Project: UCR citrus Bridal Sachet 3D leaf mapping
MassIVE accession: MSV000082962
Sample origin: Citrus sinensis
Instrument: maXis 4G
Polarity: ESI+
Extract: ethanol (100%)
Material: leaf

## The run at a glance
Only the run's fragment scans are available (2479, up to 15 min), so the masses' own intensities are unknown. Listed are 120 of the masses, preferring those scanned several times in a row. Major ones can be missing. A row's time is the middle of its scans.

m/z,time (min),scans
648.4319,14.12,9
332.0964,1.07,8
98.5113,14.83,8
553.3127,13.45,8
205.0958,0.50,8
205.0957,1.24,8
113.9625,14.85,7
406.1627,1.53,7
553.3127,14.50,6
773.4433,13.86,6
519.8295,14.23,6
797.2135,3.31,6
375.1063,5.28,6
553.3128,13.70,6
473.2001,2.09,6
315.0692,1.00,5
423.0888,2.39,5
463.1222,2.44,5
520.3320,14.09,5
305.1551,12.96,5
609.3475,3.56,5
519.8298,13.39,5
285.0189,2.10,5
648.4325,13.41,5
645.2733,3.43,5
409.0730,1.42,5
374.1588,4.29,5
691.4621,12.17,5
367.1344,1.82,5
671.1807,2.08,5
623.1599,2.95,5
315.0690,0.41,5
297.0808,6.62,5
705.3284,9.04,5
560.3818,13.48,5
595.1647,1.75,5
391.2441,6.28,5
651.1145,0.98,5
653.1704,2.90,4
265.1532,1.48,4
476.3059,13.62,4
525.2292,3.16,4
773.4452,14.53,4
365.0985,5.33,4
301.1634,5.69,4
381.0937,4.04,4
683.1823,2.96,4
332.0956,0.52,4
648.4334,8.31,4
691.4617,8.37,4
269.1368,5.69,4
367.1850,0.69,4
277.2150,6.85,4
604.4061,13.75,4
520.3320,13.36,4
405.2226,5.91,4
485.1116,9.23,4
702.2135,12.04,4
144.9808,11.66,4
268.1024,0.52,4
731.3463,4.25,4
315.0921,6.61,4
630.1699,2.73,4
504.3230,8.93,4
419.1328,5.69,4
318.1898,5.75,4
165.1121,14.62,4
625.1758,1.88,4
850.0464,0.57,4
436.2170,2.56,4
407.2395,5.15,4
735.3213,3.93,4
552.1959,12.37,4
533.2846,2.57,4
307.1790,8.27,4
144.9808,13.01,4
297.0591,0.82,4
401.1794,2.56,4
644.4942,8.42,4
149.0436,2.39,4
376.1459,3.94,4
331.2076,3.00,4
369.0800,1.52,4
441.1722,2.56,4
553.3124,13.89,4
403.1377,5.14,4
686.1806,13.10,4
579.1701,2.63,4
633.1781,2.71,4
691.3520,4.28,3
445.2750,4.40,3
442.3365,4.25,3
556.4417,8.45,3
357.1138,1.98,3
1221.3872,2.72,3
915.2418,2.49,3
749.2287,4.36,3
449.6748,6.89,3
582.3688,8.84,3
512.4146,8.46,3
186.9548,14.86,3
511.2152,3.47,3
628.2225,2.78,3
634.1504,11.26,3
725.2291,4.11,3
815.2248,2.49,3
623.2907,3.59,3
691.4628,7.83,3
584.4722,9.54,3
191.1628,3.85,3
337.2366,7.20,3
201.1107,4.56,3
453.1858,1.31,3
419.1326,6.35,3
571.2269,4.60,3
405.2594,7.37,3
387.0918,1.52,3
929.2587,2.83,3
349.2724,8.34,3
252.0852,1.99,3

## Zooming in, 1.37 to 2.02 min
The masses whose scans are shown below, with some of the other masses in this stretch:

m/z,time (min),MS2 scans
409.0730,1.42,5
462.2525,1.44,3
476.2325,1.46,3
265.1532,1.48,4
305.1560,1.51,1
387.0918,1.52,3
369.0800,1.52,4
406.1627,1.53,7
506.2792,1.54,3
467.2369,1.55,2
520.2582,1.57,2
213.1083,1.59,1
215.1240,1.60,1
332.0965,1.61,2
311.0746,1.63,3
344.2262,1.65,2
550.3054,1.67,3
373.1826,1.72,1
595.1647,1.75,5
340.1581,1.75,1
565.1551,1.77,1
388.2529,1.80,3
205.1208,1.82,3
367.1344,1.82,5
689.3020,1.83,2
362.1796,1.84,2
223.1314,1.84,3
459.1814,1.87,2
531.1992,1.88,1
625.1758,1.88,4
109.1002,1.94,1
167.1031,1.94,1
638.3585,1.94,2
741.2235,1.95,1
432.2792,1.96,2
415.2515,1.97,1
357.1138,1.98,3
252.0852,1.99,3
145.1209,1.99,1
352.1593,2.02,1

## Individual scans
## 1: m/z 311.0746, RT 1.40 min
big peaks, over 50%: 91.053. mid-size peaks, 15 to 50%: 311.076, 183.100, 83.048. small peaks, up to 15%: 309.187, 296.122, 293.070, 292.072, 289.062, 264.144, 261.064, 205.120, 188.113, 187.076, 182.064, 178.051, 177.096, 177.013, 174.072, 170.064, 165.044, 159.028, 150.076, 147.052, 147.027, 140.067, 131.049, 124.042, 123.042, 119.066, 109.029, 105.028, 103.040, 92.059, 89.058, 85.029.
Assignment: Ion formula probably C14H15O8+. This scan alone may not settle the call. Estimated probability 0.81.
Peaks:
311.076 C14H15O8+ precursor
187.076 C12H11O2+
159.028 C6H7O5+
147.027 C5H7O5+
131.049 C9H7O+
123.042 C7H7O2+
109.029 C6H5O2+
91.053 C7H7+
89.058 C4H9O2+
85.029 C4H5O2+
83.048 C5H7O+

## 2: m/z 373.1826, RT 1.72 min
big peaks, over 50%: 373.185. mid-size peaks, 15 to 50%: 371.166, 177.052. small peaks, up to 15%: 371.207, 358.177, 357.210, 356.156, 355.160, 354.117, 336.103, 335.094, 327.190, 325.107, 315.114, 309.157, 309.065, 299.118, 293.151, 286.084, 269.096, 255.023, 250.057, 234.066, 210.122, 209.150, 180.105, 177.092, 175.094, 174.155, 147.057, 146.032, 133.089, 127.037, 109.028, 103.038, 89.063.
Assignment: Precursor loses NH3 to 356.156. Low-mass fragments fit 103.038 C4H7O3+.

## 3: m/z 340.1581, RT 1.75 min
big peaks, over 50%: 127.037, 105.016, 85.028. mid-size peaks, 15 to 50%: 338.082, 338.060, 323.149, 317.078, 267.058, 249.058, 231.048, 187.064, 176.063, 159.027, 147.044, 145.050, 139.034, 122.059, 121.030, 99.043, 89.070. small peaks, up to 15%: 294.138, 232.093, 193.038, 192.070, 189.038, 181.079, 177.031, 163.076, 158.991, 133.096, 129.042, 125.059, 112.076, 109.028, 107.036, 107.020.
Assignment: Ion formula probably C13H26NO9+. This scan alone may not settle the call. Much of the strong signal is not assigned to this ion.

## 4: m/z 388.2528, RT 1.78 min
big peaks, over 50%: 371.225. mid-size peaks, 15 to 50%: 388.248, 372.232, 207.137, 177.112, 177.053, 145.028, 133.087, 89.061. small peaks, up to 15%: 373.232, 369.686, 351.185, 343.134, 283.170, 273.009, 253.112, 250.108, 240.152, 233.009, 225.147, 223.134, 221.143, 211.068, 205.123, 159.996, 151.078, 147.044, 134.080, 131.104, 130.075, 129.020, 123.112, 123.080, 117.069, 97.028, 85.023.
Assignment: Likely Octaethylene glycol, OCCOCCOCCOCCOCCOCCOCCOCCO (C16H34O9, [M+NH4]+). Estimated probability 0.85. Class: Organooxygen compounds. This scan alone may not settle the call.
Peaks:
388.248 C16H38NO9+ precursor
371.225 C16H35O9+ loss of NH3
225.147 C13H21O3+
207.137 C13H19O2+
205.123 C13H17O2+
177.112 C8H17O4+ (*CCOCCOCCOCCO)
177.053 C10H9O3+
147.044 C9H7O2+
145.028 C9H5O2+
133.087 C6H13O3+ (*CCOCCOCCO)
123.080 C8H11O+
117.069 C9H9+
97.028 C5H5O2+
Ranked candidates for C16H34O9 [M+NH4]+:
Octaethylene glycol, OCCOCCOCCOCCOCCOCCOCCOCCO, p=0.85
not listed, p=0.15

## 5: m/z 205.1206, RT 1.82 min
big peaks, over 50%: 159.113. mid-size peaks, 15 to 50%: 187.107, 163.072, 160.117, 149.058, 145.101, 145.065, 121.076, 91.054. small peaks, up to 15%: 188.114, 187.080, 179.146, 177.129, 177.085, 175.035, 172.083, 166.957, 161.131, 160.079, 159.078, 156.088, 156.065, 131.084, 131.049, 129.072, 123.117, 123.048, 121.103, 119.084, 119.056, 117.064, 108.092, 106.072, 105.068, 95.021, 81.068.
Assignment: Ion formula C13H17O2+; adduct and structure open. This scan alone may not settle the call.

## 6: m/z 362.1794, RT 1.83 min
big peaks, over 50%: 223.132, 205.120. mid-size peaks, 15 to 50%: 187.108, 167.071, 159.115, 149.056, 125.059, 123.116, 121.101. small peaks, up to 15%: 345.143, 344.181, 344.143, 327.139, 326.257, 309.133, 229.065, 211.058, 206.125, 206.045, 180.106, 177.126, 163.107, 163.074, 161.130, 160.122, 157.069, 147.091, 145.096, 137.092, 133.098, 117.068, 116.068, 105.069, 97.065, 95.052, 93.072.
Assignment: Ion C16H28NO8+, likely [M+NH4]+ of C16H24O8; structure open. Estimated probability 0.85.
Peaks:
309.133 C16H21O6+ loss of 2 H2O + NH3
223.132 C13H19O3+
205.120 C13H17O2+
177.126 C12H17O+
167.071 C9H11O3+
163.074 C10H11O2+
159.115 C12H15+
125.059 C7H9O2+
123.116 C9H15+
121.101 C9H13+
105.069 C8H9+
97.065 C6H9O+

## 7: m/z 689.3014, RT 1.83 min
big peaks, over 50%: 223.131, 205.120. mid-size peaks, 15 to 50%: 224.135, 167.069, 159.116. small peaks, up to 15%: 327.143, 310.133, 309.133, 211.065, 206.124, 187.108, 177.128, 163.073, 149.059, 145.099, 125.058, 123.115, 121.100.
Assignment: Elutes with scan 6, and together they fit one molecule, C16H24O8, as [M+NH4]+ there and [2M+H]+ here. The ion is then C32H49O16+.
Peaks:
327.143 C16H23O7+
309.133 C16H21O6+
223.131 C13H19O3+
205.120 C13H17O2+
177.128 C12H17O+
167.069 C9H11O3+
159.116 C12H15+
149.059 C9H9O2+
145.099 C11H13+
125.058 C7H9O2+
123.115 C9H15+
121.100 C9H13+

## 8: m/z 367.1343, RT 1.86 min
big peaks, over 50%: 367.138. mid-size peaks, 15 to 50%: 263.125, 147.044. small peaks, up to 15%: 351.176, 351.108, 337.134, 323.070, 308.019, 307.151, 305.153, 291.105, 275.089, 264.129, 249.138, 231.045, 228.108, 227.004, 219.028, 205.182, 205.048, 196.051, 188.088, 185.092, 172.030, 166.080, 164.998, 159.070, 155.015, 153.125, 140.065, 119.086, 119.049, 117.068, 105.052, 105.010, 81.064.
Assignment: Elutes with scan 6, and the two masses fit one molecule, C16H24O8, as [M+NH4]+ there and [M+Na]+ here. That would make the ion C16H24NaO8+.

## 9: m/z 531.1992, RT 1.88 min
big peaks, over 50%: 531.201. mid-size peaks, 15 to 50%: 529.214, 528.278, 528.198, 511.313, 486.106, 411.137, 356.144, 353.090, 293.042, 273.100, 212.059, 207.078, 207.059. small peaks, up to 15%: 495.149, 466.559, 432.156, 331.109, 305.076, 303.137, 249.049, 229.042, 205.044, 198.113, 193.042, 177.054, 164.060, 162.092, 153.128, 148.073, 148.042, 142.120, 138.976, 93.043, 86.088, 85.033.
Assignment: Ion formula probably C26H31N2O10+. This ion alone may not settle the call. Estimated probability 0.57.
Peaks:
531.201 C26H31N2O10+ precursor
411.137 C18H23N2O9+
331.109 C13H19N2O8+
305.076 C14H13N2O6+
293.042 C17H9O5+
273.100 C18H13N2O+
249.049 C11H9N2O5+
207.078 C10H11N2O3+
207.059 C6H11N2O6+
205.044 C6H9N2O6+
198.113 C10H16NO3+
177.054 C10H9O3+
153.128 C10H17O+
93.043 C5H5N2+

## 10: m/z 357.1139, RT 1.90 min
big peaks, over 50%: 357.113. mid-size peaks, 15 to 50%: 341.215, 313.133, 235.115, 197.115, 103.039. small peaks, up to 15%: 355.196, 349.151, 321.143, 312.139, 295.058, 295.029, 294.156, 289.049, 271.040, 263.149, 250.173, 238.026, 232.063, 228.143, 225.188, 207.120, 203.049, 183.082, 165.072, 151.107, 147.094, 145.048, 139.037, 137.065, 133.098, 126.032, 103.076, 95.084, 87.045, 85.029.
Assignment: Precursor loses C5H8 to 289.049. Low-mass fragments fit 103.076 C5H11O2+, 103.039 C4H7O3+, 87.045 C4H7O2+, 85.029 C4H5O2+.

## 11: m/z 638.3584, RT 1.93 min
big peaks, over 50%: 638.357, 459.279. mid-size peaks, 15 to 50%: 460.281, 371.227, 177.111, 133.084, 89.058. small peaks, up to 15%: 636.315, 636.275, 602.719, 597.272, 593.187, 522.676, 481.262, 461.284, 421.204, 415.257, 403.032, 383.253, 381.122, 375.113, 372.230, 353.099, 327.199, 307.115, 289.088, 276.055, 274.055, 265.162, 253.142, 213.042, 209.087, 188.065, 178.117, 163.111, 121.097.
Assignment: Ion formula probably C26H56NO16+. Estimated probability 0.68.
Peaks:
638.357 C26H56NO16+ precursor
459.279 C20H43O11+
381.122 C11H25O14+
371.227 C16H35O9+
327.199 C14H31O8+
307.115 C16H19O6+
276.055 C6H14NO11+
274.055 C10H12NO8+
265.162 C12H25O6+
253.142 C14H21O4+
177.111 C8H17O4+
163.111 C11H15O+
133.084 C6H13O3+
89.058 C4H9O2+
Ranked candidates for C26H52O16 [M+NH4]+:
OCCOCCOCCOCCOCCOCCOCCOCCOCCOCCOC1OC(CO)C(O)C(O)C1O (in silico), p=0.13
not listed, p=0.87

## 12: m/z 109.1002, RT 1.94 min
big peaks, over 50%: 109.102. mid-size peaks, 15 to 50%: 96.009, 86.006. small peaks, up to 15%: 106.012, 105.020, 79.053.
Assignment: Ion formula C8H13+; adduct and structure open. This scan alone may not settle the call.

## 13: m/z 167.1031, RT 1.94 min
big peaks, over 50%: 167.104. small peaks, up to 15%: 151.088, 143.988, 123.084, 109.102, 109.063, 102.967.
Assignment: Ion formula probably C6H11N6+. This scan alone may not settle the call.

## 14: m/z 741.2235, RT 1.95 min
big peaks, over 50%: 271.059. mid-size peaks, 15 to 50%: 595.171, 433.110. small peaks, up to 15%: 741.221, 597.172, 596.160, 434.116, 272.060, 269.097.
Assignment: Ion C33H41O19+, likely [M+H]+ of C33H40O19; structure open. Estimated probability 0.82.
Peaks:
741.221 C33H41O19+ precursor
433.110 C21H21O10+
271.059 C15H11O5+
269.097 C20H13O+

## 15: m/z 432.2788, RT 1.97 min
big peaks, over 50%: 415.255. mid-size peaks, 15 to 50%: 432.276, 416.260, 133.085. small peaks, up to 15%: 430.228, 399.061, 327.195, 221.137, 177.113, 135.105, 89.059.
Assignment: Likely Nonaethylene glycol, OCCOCCOCCOCCOCCOCCOCCOCCOCCO (C18H38O10, [M+NH4]+). Estimated probability 0.83. Class: Organooxygen compounds.
Peaks:
432.276 C18H42NO10+ precursor
415.255 C18H39O10+ loss of NH3
221.137 C10H21O5+ (*CCOCCOCCOCCOCCO)
177.113 C8H17O4+ (*CCOCCOCCOCCO)
133.085 C6H13O3+ (*CCOCCOCCO)
89.059 C4H9O2+ (*CCOCCO)
Ranked candidates for C18H38O10 [M+NH4]+:
Nonaethylene glycol, OCCOCCOCCOCCOCCOCCOCCOCCOCCO, p=0.83
not listed, p=0.17

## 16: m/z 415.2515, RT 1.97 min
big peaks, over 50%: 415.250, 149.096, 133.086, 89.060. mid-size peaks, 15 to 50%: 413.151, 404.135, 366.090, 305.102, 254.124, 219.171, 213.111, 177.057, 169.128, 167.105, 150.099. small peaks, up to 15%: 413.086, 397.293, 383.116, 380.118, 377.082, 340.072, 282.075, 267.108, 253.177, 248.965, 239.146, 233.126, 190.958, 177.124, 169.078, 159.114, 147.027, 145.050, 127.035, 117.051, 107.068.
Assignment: Elutes with scan 15, and the two masses fit one molecule, C18H38O10, as [M+NH4]+ there and [M+H]+ here. So this ion is probably C18H39O10+.

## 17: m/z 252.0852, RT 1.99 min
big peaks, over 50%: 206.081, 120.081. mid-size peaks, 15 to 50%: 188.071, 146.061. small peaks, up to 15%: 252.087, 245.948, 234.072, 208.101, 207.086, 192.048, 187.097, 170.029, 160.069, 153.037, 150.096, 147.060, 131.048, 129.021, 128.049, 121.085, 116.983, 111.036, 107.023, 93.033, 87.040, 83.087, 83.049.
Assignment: Likely n-carboxyacetyl-d-phenylalanine, O=C(O)CC(=O)NC(Cc1ccccc1)C(=O)O (C12H13NO5, [M+H]+). Estimated probability 0.71. Class: Carboxylic acids and derivatives.
Peaks:
252.087 C12H14NO5+ precursor
206.081 C11H12NO3+ loss of CH2O2
188.071 C11H10NO2+ loss of CH2O2 + H2O
131.048 C9H7O+
128.049 C9H6N+
120.081 C8H10N+ phenylalanine immonium
93.033 C6H5O+
83.049 C5H7O+
Ranked candidates for C12H13NO5 [M+H]+:
n-carboxyacetyl-d-phenylalanine, O=C(O)CC(=O)NC(Cc1ccccc1)C(=O)O, p=0.71
not listed, p=0.29

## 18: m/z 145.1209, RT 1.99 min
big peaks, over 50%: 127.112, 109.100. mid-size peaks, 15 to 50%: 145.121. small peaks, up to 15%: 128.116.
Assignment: Ion C8H17O2+, likely [M+H]+ of C8H16O2; structure open. Estimated probability 0.86.
Peaks:
145.121 C8H17O2+ precursor
127.112 C8H15O+ loss of H2O
109.100 C8H13+ loss of 2 H2O
Ranked candidates for C8H16O2 [M+H]+:
Tetrahydro-2,5-dimethyl-2H-pyranmethanol, CC1CCC(C)(CO)OC1, p=0.13
not listed, p=0.87

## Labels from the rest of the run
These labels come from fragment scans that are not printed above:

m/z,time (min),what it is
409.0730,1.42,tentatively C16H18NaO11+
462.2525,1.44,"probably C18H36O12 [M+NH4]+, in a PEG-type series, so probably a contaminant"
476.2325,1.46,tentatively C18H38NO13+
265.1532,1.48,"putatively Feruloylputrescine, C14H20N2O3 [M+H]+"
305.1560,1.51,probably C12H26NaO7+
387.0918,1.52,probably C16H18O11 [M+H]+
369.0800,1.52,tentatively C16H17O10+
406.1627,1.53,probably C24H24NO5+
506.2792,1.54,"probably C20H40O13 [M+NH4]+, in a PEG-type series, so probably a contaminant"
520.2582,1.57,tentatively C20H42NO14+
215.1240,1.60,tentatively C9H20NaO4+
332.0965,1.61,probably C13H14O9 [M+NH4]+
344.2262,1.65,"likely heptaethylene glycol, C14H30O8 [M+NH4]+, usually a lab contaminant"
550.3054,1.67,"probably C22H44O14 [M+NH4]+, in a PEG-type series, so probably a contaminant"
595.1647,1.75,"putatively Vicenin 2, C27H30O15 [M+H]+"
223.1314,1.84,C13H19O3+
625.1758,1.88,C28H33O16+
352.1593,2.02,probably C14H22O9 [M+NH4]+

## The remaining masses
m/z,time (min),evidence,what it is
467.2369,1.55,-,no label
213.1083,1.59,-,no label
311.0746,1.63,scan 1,tentatively C14H15O8+
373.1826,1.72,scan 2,no label
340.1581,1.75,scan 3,tentatively C13H26NO9+ (the spectrum may be mixed)
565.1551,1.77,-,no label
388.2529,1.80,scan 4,"likely Octaethylene glycol, C16H34O9 [M+NH4]+, usually a lab contaminant"
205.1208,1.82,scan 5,probably C13H17O2+
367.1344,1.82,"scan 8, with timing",probably [M+Na]+ of the molecule that gives 362.1796 (C16H24O8)
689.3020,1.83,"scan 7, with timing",probably [2M+H]+ of the molecule that gives 362.1796 (C16H24O8)
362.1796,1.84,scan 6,probably C16H24O8 [M+NH4]+
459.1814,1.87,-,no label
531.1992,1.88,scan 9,tentatively C26H31N2O10+
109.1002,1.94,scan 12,probably C8H13+
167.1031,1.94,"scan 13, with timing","tentatively C6H11N6+, though it may just be [M+Na]+ of the molecule that gives 145.1209 (C8H16O2)"
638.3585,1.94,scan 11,tentatively C26H56NO16+
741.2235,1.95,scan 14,probably C33H40O19 [M+H]+
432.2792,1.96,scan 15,"likely Nonaethylene glycol, C18H38O10 [M+NH4]+, usually a lab contaminant"
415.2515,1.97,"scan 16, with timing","probably [M+H]+ of the molecule that gives 432.2792 (likely Nonaethylene glycol), usually a lab contaminant"
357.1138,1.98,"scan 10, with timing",probably [M+Na]+ of the molecule that gives 352.1593 (C14H22O9)
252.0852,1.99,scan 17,"likely n-carboxyacetyl-d-phenylalanine, C12H13NO5 [M+H]+"
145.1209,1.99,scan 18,probably C8H16O2 [M+H]+

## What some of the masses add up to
- At 1.84 min, 3 masses probably come from one molecule, C16H24O8: 362.1796 [M+NH4]+, 367.1344 [M+Na]+ and 689.3020 [2M+H]+.
- At 1.96 min, 2 masses probably come from one molecule, likely Nonaethylene glycol (C18H38O10), usually a lab contaminant: 432.2792 [M+NH4]+ and 415.2515 [M+H]+.
- At 2.02 min, 2 masses probably come from one molecule, C14H22O9: 352.1593 [M+NH4]+ and 357.1138 [M+Na]+.